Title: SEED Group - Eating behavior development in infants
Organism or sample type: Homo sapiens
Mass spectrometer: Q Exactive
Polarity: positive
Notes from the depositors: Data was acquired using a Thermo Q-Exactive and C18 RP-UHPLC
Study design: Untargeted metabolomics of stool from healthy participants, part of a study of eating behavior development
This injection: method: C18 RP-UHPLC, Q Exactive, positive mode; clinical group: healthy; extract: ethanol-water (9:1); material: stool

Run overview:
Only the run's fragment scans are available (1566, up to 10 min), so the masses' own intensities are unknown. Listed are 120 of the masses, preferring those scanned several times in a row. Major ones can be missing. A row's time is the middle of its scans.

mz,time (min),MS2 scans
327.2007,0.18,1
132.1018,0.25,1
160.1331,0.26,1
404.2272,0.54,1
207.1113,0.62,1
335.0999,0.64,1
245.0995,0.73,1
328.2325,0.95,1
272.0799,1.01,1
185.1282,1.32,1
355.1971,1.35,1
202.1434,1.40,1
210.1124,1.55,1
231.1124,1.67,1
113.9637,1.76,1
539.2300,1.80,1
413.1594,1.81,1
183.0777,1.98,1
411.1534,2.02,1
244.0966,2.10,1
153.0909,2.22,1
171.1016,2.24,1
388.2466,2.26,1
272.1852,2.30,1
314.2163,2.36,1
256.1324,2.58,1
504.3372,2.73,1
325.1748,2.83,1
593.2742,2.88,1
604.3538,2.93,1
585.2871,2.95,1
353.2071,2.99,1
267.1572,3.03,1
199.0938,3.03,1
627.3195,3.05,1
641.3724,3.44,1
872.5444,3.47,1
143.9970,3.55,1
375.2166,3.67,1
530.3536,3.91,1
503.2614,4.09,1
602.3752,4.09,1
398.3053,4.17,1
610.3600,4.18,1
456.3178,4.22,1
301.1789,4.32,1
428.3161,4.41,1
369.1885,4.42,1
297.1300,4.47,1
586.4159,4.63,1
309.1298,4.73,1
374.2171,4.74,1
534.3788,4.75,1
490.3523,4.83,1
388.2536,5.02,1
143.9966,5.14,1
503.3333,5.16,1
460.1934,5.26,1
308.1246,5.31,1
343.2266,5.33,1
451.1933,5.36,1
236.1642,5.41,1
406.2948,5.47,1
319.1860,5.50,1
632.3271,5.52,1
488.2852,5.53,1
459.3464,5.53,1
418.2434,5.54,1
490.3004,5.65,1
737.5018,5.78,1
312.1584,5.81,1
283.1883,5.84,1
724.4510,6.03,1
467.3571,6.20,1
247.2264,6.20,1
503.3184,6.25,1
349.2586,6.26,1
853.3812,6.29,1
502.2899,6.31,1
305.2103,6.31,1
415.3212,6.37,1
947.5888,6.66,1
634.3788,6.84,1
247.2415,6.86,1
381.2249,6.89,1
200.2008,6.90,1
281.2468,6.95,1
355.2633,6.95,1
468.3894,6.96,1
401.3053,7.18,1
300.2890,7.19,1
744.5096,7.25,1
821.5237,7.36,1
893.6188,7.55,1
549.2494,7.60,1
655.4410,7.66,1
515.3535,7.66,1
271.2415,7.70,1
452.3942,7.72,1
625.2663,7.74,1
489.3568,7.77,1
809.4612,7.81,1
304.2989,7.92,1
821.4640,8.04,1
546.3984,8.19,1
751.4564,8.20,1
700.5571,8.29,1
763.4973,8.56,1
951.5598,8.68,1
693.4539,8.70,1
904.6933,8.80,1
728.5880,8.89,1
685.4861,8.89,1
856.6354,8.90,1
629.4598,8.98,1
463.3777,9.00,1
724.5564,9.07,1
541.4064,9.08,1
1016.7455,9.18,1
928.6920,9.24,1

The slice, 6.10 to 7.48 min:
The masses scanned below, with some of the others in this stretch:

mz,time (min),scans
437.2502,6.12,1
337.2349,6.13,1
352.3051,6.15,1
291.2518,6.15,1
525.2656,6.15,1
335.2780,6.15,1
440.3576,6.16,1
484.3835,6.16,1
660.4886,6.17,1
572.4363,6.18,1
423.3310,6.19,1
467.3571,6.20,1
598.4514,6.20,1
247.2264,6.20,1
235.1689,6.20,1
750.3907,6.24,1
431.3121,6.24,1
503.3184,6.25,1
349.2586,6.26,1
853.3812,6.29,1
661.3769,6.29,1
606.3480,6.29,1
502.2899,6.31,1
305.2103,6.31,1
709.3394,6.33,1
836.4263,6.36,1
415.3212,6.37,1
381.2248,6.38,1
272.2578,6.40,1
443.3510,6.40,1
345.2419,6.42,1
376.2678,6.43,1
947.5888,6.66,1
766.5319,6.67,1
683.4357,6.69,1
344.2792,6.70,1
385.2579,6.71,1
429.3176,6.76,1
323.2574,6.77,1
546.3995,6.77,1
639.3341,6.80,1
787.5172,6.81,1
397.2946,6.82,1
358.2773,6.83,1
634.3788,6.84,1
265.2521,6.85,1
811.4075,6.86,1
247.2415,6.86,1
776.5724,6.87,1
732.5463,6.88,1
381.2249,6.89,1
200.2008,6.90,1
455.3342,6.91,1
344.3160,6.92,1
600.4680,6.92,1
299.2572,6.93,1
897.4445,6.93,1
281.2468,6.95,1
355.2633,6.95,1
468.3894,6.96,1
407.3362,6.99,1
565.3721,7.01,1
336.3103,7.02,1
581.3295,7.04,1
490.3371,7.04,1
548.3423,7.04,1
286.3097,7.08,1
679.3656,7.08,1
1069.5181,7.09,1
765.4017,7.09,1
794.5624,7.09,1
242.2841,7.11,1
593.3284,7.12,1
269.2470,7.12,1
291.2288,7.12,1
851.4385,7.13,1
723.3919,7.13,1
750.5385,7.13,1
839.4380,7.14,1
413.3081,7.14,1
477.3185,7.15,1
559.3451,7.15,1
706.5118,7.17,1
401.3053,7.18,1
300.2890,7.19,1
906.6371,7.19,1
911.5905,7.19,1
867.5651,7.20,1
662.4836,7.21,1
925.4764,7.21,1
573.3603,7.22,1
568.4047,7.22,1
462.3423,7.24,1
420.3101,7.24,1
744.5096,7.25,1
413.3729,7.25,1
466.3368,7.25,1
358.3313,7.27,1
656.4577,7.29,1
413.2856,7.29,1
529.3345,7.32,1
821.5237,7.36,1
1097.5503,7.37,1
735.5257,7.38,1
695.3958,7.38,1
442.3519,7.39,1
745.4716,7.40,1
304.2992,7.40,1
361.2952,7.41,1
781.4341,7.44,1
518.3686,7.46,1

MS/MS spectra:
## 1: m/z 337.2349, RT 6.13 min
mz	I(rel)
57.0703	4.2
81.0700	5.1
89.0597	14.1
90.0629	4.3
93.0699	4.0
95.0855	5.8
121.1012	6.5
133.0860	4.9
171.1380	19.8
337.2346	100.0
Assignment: Ion formula probably C18H34NaO4+. This scan alone may not settle the call.
Peaks:
57.0703: C4H9+
81.0700: C6H9+
93.0699: C7H9+
95.0855: C7H11+
171.1380: C10H19O2+
337.2346: C18H34NaO4+ precursor
Ranked candidates for C18H34O4 [M+Na]+:
2-octanoyloxyethyl octanoate, CCCCCCCC(=O)OCCOC(=O)CCCCCCC: 20%
2-(2-ethylhexanoyloxy)ethyl 2-ethylhexanoate, CCCCC(CC)C(=O)OCCOC(=O)C(CC)CCCC: 6%
something else: 74%

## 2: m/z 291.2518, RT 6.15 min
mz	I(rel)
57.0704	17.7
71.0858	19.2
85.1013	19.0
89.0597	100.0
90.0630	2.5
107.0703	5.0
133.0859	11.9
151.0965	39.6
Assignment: [M+H]+ of C16H34O4; probably 2-[2-(2-decoxyethoxy)ethoxy]ethanol, CCCCCCCCCCOCCOCCOCCO or a near isomer.
Peaks:
57.0704: C4H9+
71.0858: C5H11+
85.1013: C6H13+
107.0703: C4H11O3+
151.0965: C6H15O4+

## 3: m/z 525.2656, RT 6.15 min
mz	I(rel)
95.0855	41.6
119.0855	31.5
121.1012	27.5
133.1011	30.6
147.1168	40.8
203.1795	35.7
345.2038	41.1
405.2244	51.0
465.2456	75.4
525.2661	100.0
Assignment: Losses from the precursor: C2H4O2 to 465.2456, C6H12O6 to 345.2038. Fragments with one fitting formula: 147.1168 C11H15+, 119.0855 C9H11+, 95.0855 C7H11+. Ranked ion formulas (unconfirmed): C22H41N2O12+ 0.47.

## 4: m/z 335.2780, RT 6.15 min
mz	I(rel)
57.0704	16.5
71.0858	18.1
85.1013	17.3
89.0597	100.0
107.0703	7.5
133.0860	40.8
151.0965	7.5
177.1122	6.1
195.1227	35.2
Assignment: Tentatively 2-[2-[2-(2-decoxyethoxy)ethoxy]ethoxy]ethanol, CCCCCCCCCCOCCOCCOCCOCCO or a related isomer (C18H38O5, [M+H]+).
Peaks:
57.0704: C4H9+
71.0858: C5H11+
85.1013: C6H13+
107.0703: C4H11O3+
151.0965: C6H15O4+
195.1227: C8H19O5+

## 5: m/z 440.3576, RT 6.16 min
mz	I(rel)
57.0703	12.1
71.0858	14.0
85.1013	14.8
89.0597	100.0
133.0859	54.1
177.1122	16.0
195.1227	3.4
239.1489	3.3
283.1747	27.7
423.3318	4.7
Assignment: Tentatively CCCCCCCCCCOCCOCCOCCOCCOCCOCCO or a related isomer (C22H46O7, [M+NH4]+).
Peaks:
57.0703: C4H9+
71.0858: C5H11+
85.1013: C6H13+
89.0597: C4H9O2+
177.1122: C8H17O4+
283.1747: C12H27O7+
423.3318: C22H47O7+ loss of NH3

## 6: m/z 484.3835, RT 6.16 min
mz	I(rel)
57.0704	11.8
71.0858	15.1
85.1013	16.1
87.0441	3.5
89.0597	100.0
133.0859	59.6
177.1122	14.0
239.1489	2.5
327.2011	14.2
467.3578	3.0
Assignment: Tentatively CCCCCCCCCCOCCOCCOCCOCCOCCOCCOCCO or a related isomer (C24H50O8, [M+NH4]+).
Peaks:
57.0704: C4H9+
71.0858: C5H11+
85.1013: C6H13+
89.0597: C4H9O2+
177.1122: C8H17O4+
327.2011: C14H31O8+

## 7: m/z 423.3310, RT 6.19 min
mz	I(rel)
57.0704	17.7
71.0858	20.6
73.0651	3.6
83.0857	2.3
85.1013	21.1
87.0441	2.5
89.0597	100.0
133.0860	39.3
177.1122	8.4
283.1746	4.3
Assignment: Elutes with scan 5, and the two masses fit one molecule, C22H46O7, as [M+NH4]+ there and [M+H]+ here. Tentatively CCCCCCCCCCOCCOCCOCCOCCOCCOCCO or a related isomer (C22H46O7, [M+H]+).
Peaks:
57.0704: C4H9+
71.0858: C5H11+
85.1013: C6H13+
89.0597: C4H9O2+
177.1122: C8H17O4+
283.1746: C12H27O7+

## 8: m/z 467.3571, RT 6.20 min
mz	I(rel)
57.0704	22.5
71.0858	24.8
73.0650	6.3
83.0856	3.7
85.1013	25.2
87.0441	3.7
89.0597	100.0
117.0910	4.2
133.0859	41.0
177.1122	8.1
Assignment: Comes out with scan 6, and together they fit one molecule, C24H50O8, as [M+NH4]+ there and [M+H]+ here. Tentatively CCCCCCCCCCOCCOCCOCCOCCOCCOCCOCCO or a related isomer (C24H50O8, [M+H]+).
Peaks:
57.0704: C4H9+
71.0858: C5H11+
73.0650: C4H9O+
85.1013: C6H13+
89.0597: C4H9O2+
117.0910: C6H13O2+
177.1122: C8H17O4+

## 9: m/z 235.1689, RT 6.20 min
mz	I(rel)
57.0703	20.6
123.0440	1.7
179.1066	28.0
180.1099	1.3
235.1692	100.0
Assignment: Composition C15H23O2+; not identified further.
Peaks:
57.0703: C4H9+
123.0440: C7H7O2+
179.1066: C11H15O2+ loss of C4H8
235.1692: C15H23O2+ precursor

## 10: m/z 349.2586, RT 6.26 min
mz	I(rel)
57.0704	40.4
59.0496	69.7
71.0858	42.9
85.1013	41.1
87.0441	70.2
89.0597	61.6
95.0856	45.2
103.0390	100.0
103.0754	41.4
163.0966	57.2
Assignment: Ion C18H37O6+, likely [M+H]+ of C18H36O6; structure open.
Peaks:
57.0704: C4H9+
59.0496: C3H7O+
71.0858: C5H11+
85.1013: C6H13+
87.0441: C4H7O2+
89.0597: C4H9O2+
95.0856: C7H11+
103.0390: C4H7O3+
103.0754: C5H11O2+
163.0966: C7H15O4+

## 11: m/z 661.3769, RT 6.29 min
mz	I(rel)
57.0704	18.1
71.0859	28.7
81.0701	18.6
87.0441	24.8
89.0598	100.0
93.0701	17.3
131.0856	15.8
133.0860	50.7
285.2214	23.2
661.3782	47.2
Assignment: Ion formula probably C31H58NaO13+. This ion alone may not settle the call.
Peaks:
57.0704: C4H9+
71.0859: C5H11+
81.0701: C6H9+
87.0441: C4H7O2+
89.0598: C4H9O2+
93.0701: C7H9+
131.0856: C10H11+
285.2214: C20H29O+
661.3782: C31H58NaO13+ precursor

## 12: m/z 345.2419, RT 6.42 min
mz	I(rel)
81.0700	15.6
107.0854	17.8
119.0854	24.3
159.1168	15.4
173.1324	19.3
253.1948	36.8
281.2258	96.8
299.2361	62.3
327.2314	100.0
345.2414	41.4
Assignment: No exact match. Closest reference: a known compound, CC1(C(=O)O)CCCC2(C)C1CCC13CC(CCC21)C1(CO)OC31 ([M+H-H2O]+ 317.2111), shifted by +28.0313 (+C2H4). Ion formula C22H33O3+. The link is tentative.
Peaks:
81.0700: C6H9+
107.0854: C8H11+
119.0854: C9H11+
159.1168: C12H15+
173.1324: C13H17+
253.1948: C19H25+ loss of C3H8O3
281.2258: C21H29+ loss of CH2O2 + H2O
299.2361: C21H31O+ loss of CH2O2
327.2314: C22H31O2+ loss of H2O
345.2414: C22H33O3+ precursor

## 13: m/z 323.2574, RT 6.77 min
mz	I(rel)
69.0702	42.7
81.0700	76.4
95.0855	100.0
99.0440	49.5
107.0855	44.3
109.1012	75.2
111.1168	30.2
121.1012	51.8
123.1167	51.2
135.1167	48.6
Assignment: Level 3: related to FA 20:4, with +H2O (+18.0106 Da). That gives C20H35O3+. Probably water added: a hydrated form, or a less dehydrated ion of the same compound; the site is not known. The link is tentative.
Peaks:
81.0700: C6H9+
95.0855: C7H11+
99.0440: C5H7O2+
107.0855: C8H11+
109.1012: C8H13+
111.1168: C8H15+
123.1167: C9H15+
135.1167: C10H15+

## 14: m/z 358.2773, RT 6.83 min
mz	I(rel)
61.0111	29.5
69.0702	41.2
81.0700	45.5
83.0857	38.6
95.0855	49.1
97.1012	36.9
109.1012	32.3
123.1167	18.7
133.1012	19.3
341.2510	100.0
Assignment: Level 4: C20H39NO2S | [M+H]+.
Peaks:
61.0111: C2H5S+
69.0702: C5H9+
81.0700: C6H9+
83.0857: C6H11+
95.0855: C7H11+
97.1012: C7H13+
109.1012: C8H13+
123.1167: C9H15+
341.2510: C20H37O2S+ loss of NH3

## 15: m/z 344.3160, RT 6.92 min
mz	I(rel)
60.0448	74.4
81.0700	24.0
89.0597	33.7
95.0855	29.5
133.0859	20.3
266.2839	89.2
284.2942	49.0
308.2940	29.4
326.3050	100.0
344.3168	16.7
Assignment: Lipid Cer 20:0;O2 (C20H41NO3, [M+H]+); chains and positions are not fixed.
Peaks:
60.0448: C2H6NO+
81.0700: C6H9+
95.0855: C7H11+
266.2839: C18H36N+ loss of C2H6O3
284.2942: C18H38NO+ loss of C2H4O2
308.2940: C20H38NO+ loss of 2 H2O
326.3050: C20H40NO2+ loss of H2O
344.3168: C20H42NO3+ precursor

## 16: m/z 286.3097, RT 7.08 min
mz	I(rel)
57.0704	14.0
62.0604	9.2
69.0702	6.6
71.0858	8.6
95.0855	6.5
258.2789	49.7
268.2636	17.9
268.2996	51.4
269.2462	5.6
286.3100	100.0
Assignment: Ion C18H40NO+, likely [M+H]+ of C18H39NO; structure open.
Peaks:
57.0704: C4H9+
62.0604: C2H8NO+
69.0702: C5H9+
71.0858: C5H11+
95.0855: C7H11+
258.2789: C16H36NO+ loss of C2H4
268.2996: C18H38N+ loss of H2O
286.3100: C18H40NO+ precursor

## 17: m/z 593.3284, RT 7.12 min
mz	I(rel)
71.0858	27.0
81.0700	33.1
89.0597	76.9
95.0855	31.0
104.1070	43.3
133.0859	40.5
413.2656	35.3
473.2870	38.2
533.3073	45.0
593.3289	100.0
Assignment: Losses from the precursor: C2H4O2 to 533.3073, C6H12O6 to 413.2656. Fragments with one fitting formula: 104.1070 C5H14NO+, 95.0855 C7H11+, 89.0597 C4H9O2+, 81.0700 C6H9+, 71.0858 C5H11+. Often a marker: 104.1070 (choline), 89.0597 (polyethylene glycol unit); isomers are possible. Ranked ion formulas (unconfirmed): C27H49N2O12+ 0.14.

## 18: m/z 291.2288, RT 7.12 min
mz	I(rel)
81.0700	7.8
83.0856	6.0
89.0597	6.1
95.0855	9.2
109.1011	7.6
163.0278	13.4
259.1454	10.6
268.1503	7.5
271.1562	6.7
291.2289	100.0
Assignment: Composition C17H32NaO2+; not identified further. This ion alone may not settle the call.
Peaks:
81.0700: C6H9+
83.0856: C6H11+
95.0855: C7H11+
109.1011: C8H13+
291.2289: C17H32NaO2+ precursor

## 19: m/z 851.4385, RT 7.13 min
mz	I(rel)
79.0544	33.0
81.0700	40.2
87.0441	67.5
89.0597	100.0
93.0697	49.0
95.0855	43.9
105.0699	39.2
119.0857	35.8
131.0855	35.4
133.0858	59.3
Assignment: Fragments with one fitting formula: 131.0855 C10H11+, 119.0857 C9H11+, 105.0699 C8H9+, 95.0855 C7H11+, 93.0697 C7H9+, 89.0597 C4H9O2+, 87.0441 C4H7O2+, 81.0700 C6H9+, 79.0544 C6H7+. Often a marker: 89.0597 (polyethylene glycol unit); isomers are possible. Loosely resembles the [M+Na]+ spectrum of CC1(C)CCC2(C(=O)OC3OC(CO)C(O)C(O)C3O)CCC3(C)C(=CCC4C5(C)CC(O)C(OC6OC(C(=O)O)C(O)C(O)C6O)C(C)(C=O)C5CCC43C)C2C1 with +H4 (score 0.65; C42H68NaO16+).

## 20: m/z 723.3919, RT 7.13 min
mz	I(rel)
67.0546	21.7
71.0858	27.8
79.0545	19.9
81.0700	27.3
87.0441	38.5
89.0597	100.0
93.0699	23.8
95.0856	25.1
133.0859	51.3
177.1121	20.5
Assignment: Fragments with one fitting formula: 95.0856 C7H11+, 93.0699 C7H9+, 89.0597 C4H9O2+, 87.0441 C4H7O2+, 81.0700 C6H9+, 79.0545 C6H7+, 71.0858 C5H11+, 67.0546 C5H7+. Often a marker: 89.0597 (polyethylene glycol unit); isomers are possible. Ranked ion formulas (unconfirmed): C31H64O16P+ 0.20; C38H59O13+ 0.16.

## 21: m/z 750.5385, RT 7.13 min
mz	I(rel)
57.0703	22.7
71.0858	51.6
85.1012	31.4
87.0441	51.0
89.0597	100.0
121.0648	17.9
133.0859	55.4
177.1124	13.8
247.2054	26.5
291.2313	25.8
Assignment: Fragments with one fitting formula: 89.0597 C4H9O2+, 87.0441 C4H7O2+, 85.1012 C6H13+, 71.0858 C5H11+, 57.0703 C4H9+. Often a marker: 89.0597 (polyethylene glycol unit); isomers are possible. Ranked ion formulas (unconfirmed): C39H76NO12+ 0.09.

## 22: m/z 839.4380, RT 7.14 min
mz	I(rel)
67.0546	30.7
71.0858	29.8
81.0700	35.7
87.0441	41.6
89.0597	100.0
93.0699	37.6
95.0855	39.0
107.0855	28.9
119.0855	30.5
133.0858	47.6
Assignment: Fragments with one fitting formula: 119.0855 C9H11+, 107.0855 C8H11+, 95.0855 C7H11+, 93.0699 C7H9+, 89.0597 C4H9O2+, 87.0441 C4H7O2+, 81.0700 C6H9+, 71.0858 C5H11+, 67.0546 C5H7+. Often a marker: 89.0597 (polyethylene glycol unit); isomers are possible.

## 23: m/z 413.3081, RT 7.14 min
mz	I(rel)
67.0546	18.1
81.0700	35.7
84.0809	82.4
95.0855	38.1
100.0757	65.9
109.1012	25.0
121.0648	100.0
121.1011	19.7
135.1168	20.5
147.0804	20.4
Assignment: Fragments with one fitting formula: 135.1168 C10H15+, 109.1012 C8H13+, 95.0855 C7H11+, 84.0809 C5H10N+, 81.0700 C6H9+, 67.0546 C5H7+. Often a marker: 84.0809 (lysine or pipecolate immonium); isomers are possible.

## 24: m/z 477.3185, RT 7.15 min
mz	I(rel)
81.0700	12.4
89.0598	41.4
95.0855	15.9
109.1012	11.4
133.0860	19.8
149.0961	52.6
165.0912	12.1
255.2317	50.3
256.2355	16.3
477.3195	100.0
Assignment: Fragments with one fitting formula: 149.0961 C10H13O+, 109.1012 C8H13+, 95.0855 C7H11+, 89.0598 C4H9O2+, 81.0700 C6H9+. Often a marker: 89.0598 (polyethylene glycol unit); isomers are possible. Ranked ion formulas (unconfirmed): C28H45O6+ 0.19.

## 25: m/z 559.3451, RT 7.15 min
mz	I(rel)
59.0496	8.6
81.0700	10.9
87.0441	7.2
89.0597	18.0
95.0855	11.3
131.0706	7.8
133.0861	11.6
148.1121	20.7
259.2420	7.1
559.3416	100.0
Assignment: Fragments with one fitting formula: 148.1121 C10H14N+, 131.0706 C6H11O3+, 95.0855 C7H11+, 89.0597 C4H9O2+, 87.0441 C4H7O2+, 81.0700 C6H9+, 59.0496 C3H7O+. Often a marker: 89.0597 (polyethylene glycol unit); isomers are possible.

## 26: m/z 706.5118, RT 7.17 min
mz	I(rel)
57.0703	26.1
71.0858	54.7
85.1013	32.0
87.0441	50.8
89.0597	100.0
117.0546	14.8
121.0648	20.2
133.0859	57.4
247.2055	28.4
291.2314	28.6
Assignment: Tentatively CCCCCCCCCc1ccc(OCCOCCOCCOCCOCCOCCOCCOCCOCCOCCOCC)cc1 or a related isomer (C37H68O11, [M+NH4]+).
Peaks:
57.0703: C4H9+
71.0858: C5H11+
85.1013: C6H13+
87.0441: C4H7O2+
117.0546: C5H9O3+
121.0648: C8H9O+
247.2055: C17H27O+
291.2314: C19H31O2+
Ranked candidates for C37H68O11 [M+NH4]+:
CCCCCCCCCc1ccc(OCCOCCOCCOCCOCCOCCOCCOCCOCCOCCOCC)cc1: 23%
CCCCCCCCCCCc1ccc(OCCOCCOCCOCCOCCOCCOCCOCCOCCOCCO)cc1 (in silico): 4%
something else: 73%

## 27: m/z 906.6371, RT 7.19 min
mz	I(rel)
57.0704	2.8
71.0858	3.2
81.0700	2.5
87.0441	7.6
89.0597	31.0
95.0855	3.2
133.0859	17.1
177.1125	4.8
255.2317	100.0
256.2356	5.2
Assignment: Ion C44H92NO17+, likely [M+NH4]+ of C44H88O17; structure open.
Peaks:
87.0441: C4H7O2+
89.0597: C4H9O2+
177.1125: C8H17O4+
255.2317: C16H31O2+
Ranked candidates for C44H88O17 [M+NH4]+:
CCCCCCCCCCCCCC(=O)OCCOCCOCCOCCOCCOCCOCCOCCOCCOCCOCCOCCOCCOCCOCCO: 44%
something else: 56%

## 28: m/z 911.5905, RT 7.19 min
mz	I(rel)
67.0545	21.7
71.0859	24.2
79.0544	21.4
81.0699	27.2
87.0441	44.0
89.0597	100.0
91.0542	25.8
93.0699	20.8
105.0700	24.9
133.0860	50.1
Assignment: Appears at about the same time as scan 27, and the two masses fit one molecule, C44H88O17, as [M+NH4]+ there and [M+Na]+ here. [M+Na]+ of C44H88O17; probably CCCCCCCCCCCCCC(=O)OCCOCCOCCOCCOCCOCCOCCOCCOCCOCCOCCOCCOCCOCCOCCO or a near isomer. This ion alone may not settle the call.
Peaks:
67.0545: C5H7+
71.0859: C5H11+
79.0544: C6H7+
81.0699: C6H9+
87.0441: C4H7O2+
89.0597: C4H9O2+
91.0542: C7H7+
93.0699: C7H9+
105.0700: C8H9+

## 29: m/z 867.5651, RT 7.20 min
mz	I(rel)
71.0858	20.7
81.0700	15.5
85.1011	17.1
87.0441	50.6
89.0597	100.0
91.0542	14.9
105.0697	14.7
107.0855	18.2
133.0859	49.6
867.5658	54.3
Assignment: Tentatively CCCCCCCCCCCCCC(=O)OCCOCCOCCOCCOCCOCCOCCOCCOCCOCCOCCOCCOCCOCCO or a related isomer (C42H84O16, [M+Na]+). Likely class: Fatty Acyls. This ion alone may not settle the call.
Peaks:
71.0858: C5H11+
81.0700: C6H9+
85.1011: C6H13+
87.0441: C4H7O2+
89.0597: C4H9O2+
91.0542: C7H7+
105.0697: C8H9+
107.0855: C8H11+
867.5658: C42H84NaO16+ precursor

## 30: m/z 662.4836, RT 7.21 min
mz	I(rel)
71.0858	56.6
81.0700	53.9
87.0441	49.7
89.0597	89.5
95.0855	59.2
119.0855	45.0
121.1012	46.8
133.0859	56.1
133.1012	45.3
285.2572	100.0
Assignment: Ion formula probably C35H68NO10+.
Peaks:
71.0858: C5H11+
81.0700: C6H9+
87.0441: C4H7O2+
95.0855: C7H11+
119.0855: C9H11+
285.2572: C21H33+

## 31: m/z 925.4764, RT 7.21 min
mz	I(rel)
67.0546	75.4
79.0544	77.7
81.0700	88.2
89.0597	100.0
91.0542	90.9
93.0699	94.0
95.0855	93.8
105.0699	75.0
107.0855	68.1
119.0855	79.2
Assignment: Fragments with one fitting formula: 119.0855 C9H11+, 107.0855 C8H11+, 105.0699 C8H9+, 95.0855 C7H11+, 93.0699 C7H9+, 91.0542 C7H7+, 89.0597 C4H9O2+, 81.0700 C6H9+, 79.0544 C6H7+, 67.0546 C5H7+. Often a marker: 91.0542 (benzyl or tropylium), 89.0597 (polyethylene glycol unit); isomers are possible.

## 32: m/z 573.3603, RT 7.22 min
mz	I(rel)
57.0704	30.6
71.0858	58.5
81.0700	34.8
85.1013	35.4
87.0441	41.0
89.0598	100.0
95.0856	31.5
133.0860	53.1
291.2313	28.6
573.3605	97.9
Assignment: Ion C28H54NaO10+, likely [M+Na]+ of C28H54O10; structure open.
Peaks:
57.0704: C4H9+
71.0858: C5H11+
81.0700: C6H9+
85.1013: C6H13+
87.0441: C4H7O2+
89.0598: C4H9O2+
95.0856: C7H11+
291.2313: C19H31O2+
573.3605: C28H54NaO10+ precursor

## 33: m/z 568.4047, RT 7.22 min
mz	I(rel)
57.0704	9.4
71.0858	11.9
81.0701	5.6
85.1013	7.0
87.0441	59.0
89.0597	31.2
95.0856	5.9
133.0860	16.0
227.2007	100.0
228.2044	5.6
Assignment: Appears at about the same time as scan 32, and the two masses fit one molecule, C28H54O10, as [M+Na]+ there and [M+NH4]+ here. Tentatively CCCCCCCCCCCC(=O)OCCOCCOCCOCCOCCOCCOCCC(=O)OC or a related isomer (C28H54O10, [M+NH4]+). Likely class: Fatty Acyls.
Peaks:
57.0704: C4H9+
71.0858: C5H11+
81.0701: C6H9+
85.1013: C6H13+
87.0441: C4H7O2+
89.0597: C4H9O2+
95.0856: C7H11+
227.2007: C14H27O2+
Ranked candidates for C28H54O10 [M+NH4]+:
CCCCCCCCCCCC(=O)OCCOCCOCCOCCOCCOCCOCCC(=O)OC: 41%
CCCCCCCCCCCC(=O)OCCOCCOCCOCCOCCOCCOCCOC(C)=O: 26%
something else: 33%

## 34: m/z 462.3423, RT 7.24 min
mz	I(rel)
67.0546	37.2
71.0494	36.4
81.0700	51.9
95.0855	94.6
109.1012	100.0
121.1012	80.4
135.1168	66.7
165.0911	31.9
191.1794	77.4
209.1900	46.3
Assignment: Ion C24H48NO7+, likely [M+NH4]+ of C24H44O7; structure open.
Peaks:
67.0546: C5H7+
71.0494: C4H7O+
81.0700: C6H9+
95.0855: C7H11+
109.1012: C8H13+
135.1168: C10H15+
165.0911: C10H13O2+
191.1794: C14H23+
209.1900: C14H25O+

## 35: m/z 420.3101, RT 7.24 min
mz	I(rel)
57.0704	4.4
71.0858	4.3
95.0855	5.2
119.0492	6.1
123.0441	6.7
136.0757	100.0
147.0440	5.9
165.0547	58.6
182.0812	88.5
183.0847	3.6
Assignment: Neutral formula C25H41NO4 ([M+H]+); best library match Tyr-C16:0, SMILES CCCCCCCCCCCCCCCC(=O)NC(Cc1ccc(O)cc1)C(=O)O. The spectrum does not place double bonds or branches.
Peaks:
57.0704: C4H9+
71.0858: C5H11+
95.0855: C7H11+
119.0492: C8H7O+
123.0441: C7H7O2+
136.0757: C8H10NO+
147.0440: C9H7O2+
165.0547: C9H9O3+
182.0812: C9H12NO3+

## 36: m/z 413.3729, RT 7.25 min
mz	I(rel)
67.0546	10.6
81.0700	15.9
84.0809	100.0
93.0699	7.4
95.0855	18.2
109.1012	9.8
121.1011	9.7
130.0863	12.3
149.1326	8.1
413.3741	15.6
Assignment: Tentatively 2-amino-6-(octadecanoylamino)hexanoic acid, CCCCCCCCCCCCCCCCCC(=O)NCCCCC(N)C(=O)O or a related isomer (C24H48N2O3, [M+H]+).
Peaks:
67.0546: C5H7+
81.0700: C6H9+
84.0809: C5H10N+
93.0699: C7H9+
95.0855: C7H11+
109.1012: C8H13+
130.0863: C6H12NO2+
149.1326: C11H17+
413.3741: C24H49N2O3+ precursor

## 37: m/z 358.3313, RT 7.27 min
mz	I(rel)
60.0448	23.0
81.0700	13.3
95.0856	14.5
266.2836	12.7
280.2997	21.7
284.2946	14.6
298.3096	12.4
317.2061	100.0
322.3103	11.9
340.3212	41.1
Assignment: Composition C21H44NO3+; not identified further.
Peaks:
60.0448: C2H6NO+
81.0700: C6H9+
95.0856: C7H11+
266.2836: C18H36N+ loss of C3H8O3
280.2997: C19H38N+ loss of C2H6O3
284.2946: C18H38NO+ loss of C3H6O2
298.3096: C19H40NO+ loss of C2H4O2
322.3103: C21H40NO+ loss of 2 H2O
340.3212: C21H42NO2+ loss of H2O

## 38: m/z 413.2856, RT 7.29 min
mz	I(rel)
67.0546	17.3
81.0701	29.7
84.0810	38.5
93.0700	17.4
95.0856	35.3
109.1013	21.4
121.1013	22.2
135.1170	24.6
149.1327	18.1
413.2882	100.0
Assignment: Fragments with one fitting formula: 149.1327 C11H17+, 135.1170 C10H15+, 109.1013 C8H13+, 95.0856 C7H11+, 93.0700 C7H9+, 84.0810 C5H10N+, 81.0701 C6H9+, 67.0546 C5H7+. Often a marker: 84.0810 (lysine or pipecolate immonium); isomers are possible. Ranked ion formulas (unconfirmed): C18H41N2O8+ 0.08.

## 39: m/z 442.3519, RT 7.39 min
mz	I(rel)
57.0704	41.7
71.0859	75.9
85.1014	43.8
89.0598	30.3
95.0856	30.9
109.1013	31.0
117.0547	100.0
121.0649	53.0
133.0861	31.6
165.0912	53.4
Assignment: Ion C25H48NO5+, likely [M+NH4]+ of C25H44O5; structure open.
Peaks:
57.0704: C4H9+
71.0859: C5H11+
85.1014: C6H13+
95.0856: C7H11+
109.1013: C8H13+
117.0547: C5H9O3+
121.0649: C8H9O+
165.0912: C10H13O2+

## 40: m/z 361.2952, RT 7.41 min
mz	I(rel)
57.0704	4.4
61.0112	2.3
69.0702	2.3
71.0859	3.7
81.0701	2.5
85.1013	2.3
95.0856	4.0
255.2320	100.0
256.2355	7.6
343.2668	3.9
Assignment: Tentatively 2-[2-(2-hydroxyethoxy)ethoxy]ethyl tetradecanoate, CCCCCCCCCCCCCC(=O)OCCOCCOCCO or a related isomer (C20H40O5, [M+H]+). Likely class: Fatty Acyls.
Peaks:
57.0704: C4H9+
95.0856: C7H11+
255.2320: C16H31O2+

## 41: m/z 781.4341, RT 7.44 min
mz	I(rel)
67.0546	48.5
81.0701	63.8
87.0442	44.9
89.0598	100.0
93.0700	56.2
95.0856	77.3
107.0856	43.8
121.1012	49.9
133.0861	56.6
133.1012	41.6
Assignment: Level 3: related to the [M+H]+ ion of 3-Ara-28-Glc-Bayogenin, CC1(C)CCC2(C(=O)OC3OC(CO)C(O)C(O)C3O)CCC3(C)C(=CCC4C5(C)CC(O)C(OC6OCC(O)C(O)C6O)C(C)(CO)C5CCC43C)C2C1, with -H2 (-2.0157 Da). Formula C41H64O14, [M+H]+. The formula is firmer than the structure.
Peaks:
67.0546: C5H7+
81.0701: C6H9+
93.0700: C7H9+
95.0856: C7H11+
107.0856: C8H11+

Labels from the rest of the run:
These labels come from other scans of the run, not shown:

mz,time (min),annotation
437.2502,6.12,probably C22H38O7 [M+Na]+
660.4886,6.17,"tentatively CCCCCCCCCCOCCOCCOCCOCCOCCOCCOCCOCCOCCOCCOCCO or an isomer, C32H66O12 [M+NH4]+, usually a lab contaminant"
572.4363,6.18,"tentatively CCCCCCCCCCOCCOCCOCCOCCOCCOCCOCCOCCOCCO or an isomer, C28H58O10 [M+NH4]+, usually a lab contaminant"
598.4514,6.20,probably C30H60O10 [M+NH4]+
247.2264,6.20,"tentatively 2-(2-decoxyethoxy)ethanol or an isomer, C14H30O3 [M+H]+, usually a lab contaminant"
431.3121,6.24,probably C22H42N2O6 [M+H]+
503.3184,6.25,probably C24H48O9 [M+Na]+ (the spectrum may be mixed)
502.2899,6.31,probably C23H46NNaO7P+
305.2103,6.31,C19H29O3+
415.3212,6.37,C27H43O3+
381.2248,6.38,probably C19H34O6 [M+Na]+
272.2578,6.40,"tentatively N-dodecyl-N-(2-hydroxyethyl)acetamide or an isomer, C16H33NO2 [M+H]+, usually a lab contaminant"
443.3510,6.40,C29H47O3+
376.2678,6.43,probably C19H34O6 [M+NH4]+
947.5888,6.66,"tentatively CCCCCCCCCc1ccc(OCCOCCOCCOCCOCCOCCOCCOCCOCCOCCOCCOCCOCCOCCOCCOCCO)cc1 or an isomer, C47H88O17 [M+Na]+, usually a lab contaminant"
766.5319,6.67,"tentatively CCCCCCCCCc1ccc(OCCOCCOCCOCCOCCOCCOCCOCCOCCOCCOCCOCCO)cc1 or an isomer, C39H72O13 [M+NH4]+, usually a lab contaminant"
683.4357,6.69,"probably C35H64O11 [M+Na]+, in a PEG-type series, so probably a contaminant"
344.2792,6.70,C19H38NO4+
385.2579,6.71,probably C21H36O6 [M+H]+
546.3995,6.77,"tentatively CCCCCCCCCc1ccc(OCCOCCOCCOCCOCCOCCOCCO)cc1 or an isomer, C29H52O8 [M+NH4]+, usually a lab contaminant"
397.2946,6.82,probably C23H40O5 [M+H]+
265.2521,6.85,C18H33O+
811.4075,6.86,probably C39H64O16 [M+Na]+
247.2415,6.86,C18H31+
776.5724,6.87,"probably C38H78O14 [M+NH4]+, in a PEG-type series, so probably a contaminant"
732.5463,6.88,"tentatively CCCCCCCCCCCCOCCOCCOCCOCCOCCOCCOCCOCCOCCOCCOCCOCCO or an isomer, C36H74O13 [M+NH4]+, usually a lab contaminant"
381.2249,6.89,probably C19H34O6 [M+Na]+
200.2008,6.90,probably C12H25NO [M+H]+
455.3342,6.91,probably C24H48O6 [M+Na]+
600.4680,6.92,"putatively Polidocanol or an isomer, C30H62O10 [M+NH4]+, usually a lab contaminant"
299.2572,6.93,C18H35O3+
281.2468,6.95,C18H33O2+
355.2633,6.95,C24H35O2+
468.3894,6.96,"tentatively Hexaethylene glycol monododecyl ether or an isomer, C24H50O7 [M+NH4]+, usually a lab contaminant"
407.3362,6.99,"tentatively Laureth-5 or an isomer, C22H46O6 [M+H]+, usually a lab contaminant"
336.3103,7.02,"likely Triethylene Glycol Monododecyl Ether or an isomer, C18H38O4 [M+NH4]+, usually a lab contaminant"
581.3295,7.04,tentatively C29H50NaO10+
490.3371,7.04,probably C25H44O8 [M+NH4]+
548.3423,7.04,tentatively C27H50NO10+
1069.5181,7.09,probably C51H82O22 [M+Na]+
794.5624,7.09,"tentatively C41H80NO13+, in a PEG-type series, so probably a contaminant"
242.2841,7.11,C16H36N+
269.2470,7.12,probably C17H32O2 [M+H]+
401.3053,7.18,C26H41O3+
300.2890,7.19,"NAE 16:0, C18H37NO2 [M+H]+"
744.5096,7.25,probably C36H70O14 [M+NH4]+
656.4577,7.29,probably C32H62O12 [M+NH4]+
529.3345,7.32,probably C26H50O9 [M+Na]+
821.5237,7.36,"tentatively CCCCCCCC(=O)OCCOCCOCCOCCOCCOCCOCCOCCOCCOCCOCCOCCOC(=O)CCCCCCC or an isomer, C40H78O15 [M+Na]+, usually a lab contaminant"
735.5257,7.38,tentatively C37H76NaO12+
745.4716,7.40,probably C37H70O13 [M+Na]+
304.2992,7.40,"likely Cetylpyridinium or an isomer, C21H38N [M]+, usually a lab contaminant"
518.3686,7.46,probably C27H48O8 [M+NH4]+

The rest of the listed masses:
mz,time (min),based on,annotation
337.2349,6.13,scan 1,tentatively C18H34NaO4+
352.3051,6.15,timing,"probably [M+NH4]+ of the molecule that gives 335.2780 (C18H38O5), usually a lab contaminant"
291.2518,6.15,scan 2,"likely 2-[2-(2-decoxyethoxy)ethoxy]ethanol or an isomer, C16H34O4 [M+H]+, usually a lab contaminant"
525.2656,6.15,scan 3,unlabelled
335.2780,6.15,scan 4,"tentatively 2-[2-[2-(2-decoxyethoxy)ethoxy]ethoxy]ethanol or an isomer, C18H38O5 [M+H]+, usually a lab contaminant"
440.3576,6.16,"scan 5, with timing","probably [M+NH4]+ of the molecule that gives 423.3310 (tentatively CCCCCCCCCCOCCOCCOCCOCCOCCOCCO or an isomer), usually a lab contaminant"
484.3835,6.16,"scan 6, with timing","probably [M+NH4]+ of the molecule that gives 467.3571 (tentatively CCCCCCCCCCOCCOCCOCCOCCOCCOCCOCCO or an isomer), usually a lab contaminant"
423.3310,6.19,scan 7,"tentatively CCCCCCCCCCOCCOCCOCCOCCOCCOCCO or an isomer, C22H46O7 [M+H]+, usually a lab contaminant"
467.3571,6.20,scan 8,"tentatively CCCCCCCCCCOCCOCCOCCOCCOCCOCCOCCO or an isomer, C24H50O8 [M+H]+, usually a lab contaminant"
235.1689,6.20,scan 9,C15H23O2+
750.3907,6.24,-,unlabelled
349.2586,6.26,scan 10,probably C18H36O6 [M+H]+
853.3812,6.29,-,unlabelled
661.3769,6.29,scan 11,tentatively C31H58NaO13+
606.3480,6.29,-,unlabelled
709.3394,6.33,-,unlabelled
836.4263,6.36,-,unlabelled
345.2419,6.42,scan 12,C22H33O3+
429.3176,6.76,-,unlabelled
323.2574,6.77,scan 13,C20H35O3+
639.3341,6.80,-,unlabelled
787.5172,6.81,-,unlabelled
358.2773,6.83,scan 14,probably C20H39NO2S [M+H]+
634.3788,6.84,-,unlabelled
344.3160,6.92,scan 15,"Cer 20:0;O2, C20H41NO3 [M+H]+"
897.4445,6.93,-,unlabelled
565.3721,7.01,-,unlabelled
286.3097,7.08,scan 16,probably C18H39NO [M+H]+
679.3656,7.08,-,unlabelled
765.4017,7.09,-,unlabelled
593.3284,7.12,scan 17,unlabelled
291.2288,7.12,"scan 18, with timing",probably [M+Na]+ of the molecule that gives 269.2470 (C17H32O2)
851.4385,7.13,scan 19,unlabelled
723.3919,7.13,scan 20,unlabelled
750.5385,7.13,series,"likely a PEG-type polymer or detergent, one of a series with steps of C2H4O"
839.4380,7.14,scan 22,unlabelled
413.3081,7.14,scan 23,unlabelled
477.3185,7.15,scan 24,unlabelled
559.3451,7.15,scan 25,unlabelled
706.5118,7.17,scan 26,"tentatively CCCCCCCCCc1ccc(OCCOCCOCCOCCOCCOCCOCCOCCOCCOCCOCC)cc1 or an isomer, C37H68O11 [M+NH4]+, usually a lab contaminant"
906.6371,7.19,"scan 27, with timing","probably [M+NH4]+ of the molecule that gives 911.5905 (C44H88O17), usually a lab contaminant"
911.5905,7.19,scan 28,"likely CCCCCCCCCCCCCC(=O)OCCOCCOCCOCCOCCOCCOCCOCCOCCOCCOCCOCCOCCOCCOCCO or an isomer, C44H88O17 [M+Na]+, usually a lab contaminant"
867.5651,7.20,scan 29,"tentatively CCCCCCCCCCCCCC(=O)OCCOCCOCCOCCOCCOCCOCCOCCOCCOCCOCCOCCOCCOCCO or an isomer, C42H84O16 [M+Na]+, usually a lab contaminant"
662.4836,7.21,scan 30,"tentatively C35H68NO10+, in a PEG-type series, so probably a contaminant"
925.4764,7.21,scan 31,unlabelled
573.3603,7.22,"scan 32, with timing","probably [M+Na]+ of the molecule that gives 568.4047 (tentatively CCCCCCCCCCCC(=O)OCCOCCOCCOCCOCCOCCOCCC(=O)OC or an isomer), usually a lab contaminant"
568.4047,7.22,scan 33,"tentatively CCCCCCCCCCCC(=O)OCCOCCOCCOCCOCCOCCOCCC(=O)OC or an isomer, C28H54O10 [M+NH4]+, usually a lab contaminant"
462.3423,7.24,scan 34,probably C24H44O7 [M+NH4]+
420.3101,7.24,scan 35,"putatively Tyr-C16:0 or an isomer, C25H41NO4 [M+H]+"
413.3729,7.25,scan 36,"tentatively 2-amino-6-(octadecanoylamino)hexanoic acid or an isomer, C24H48N2O3 [M+H]+"
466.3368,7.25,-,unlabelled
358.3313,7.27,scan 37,C21H44NO3+
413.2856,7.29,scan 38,unlabelled
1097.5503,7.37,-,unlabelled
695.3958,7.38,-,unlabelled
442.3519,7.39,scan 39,probably C25H44O5 [M+NH4]+
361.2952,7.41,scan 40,"tentatively 2-[2-(2-hydroxyethoxy)ethoxy]ethyl tetradecanoate or an isomer, C20H40O5 [M+H]+, usually a lab contaminant"
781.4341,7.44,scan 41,probably C41H64O14 [M+H]+

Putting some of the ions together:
- At 6.15 min, 2 masses probably come from one molecule, tentatively 2-[2-[2-(2-decoxyethoxy)ethoxy]ethoxy]ethanol or an isomer (C18H38O5), usually a lab contaminant: 335.2780 [M+H]+ and 352.3051 [M+NH4]+.
- At 6.19 min, 2 masses probably come from one molecule, tentatively CCCCCCCCCCOCCOCCOCCOCCOCCOCCO or an isomer (C22H46O7), usually a lab contaminant: 423.3310 [M+H]+ and 440.3576 [M+NH4]+.
- At 6.20 min, 2 masses probably come from one molecule, tentatively CCCCCCCCCCOCCOCCOCCOCCOCCOCCOCCO or an isomer (C24H50O8), usually a lab contaminant: 467.3571 [M+H]+ and 484.3835 [M+NH4]+.
- At 7.12 min, 2 masses probably come from one molecule, C17H32O2: 269.2470 [M+H]+ and 291.2288 [M+Na]+.
- At 7.19 min, 2 masses probably come from one molecule, likely CCCCCCCCCCCCCC(=O)OCCOCCOCCOCCOCCOCCOCCOCCOCCOCCOCCOCCOCCOCCOCCO or an isomer (C44H88O17), usually a lab contaminant: 911.5905 [M+Na]+ and 906.6371 [M+NH4]+.
- At 7.22 min, 2 masses probably come from one molecule, tentatively CCCCCCCCCCCC(=O)OCCOCCOCCOCCOCCOCCOCCC(=O)OC or an isomer (C28H54O10), usually a lab contaminant: 568.4047 [M+NH4]+ and 573.3603 [M+Na]+.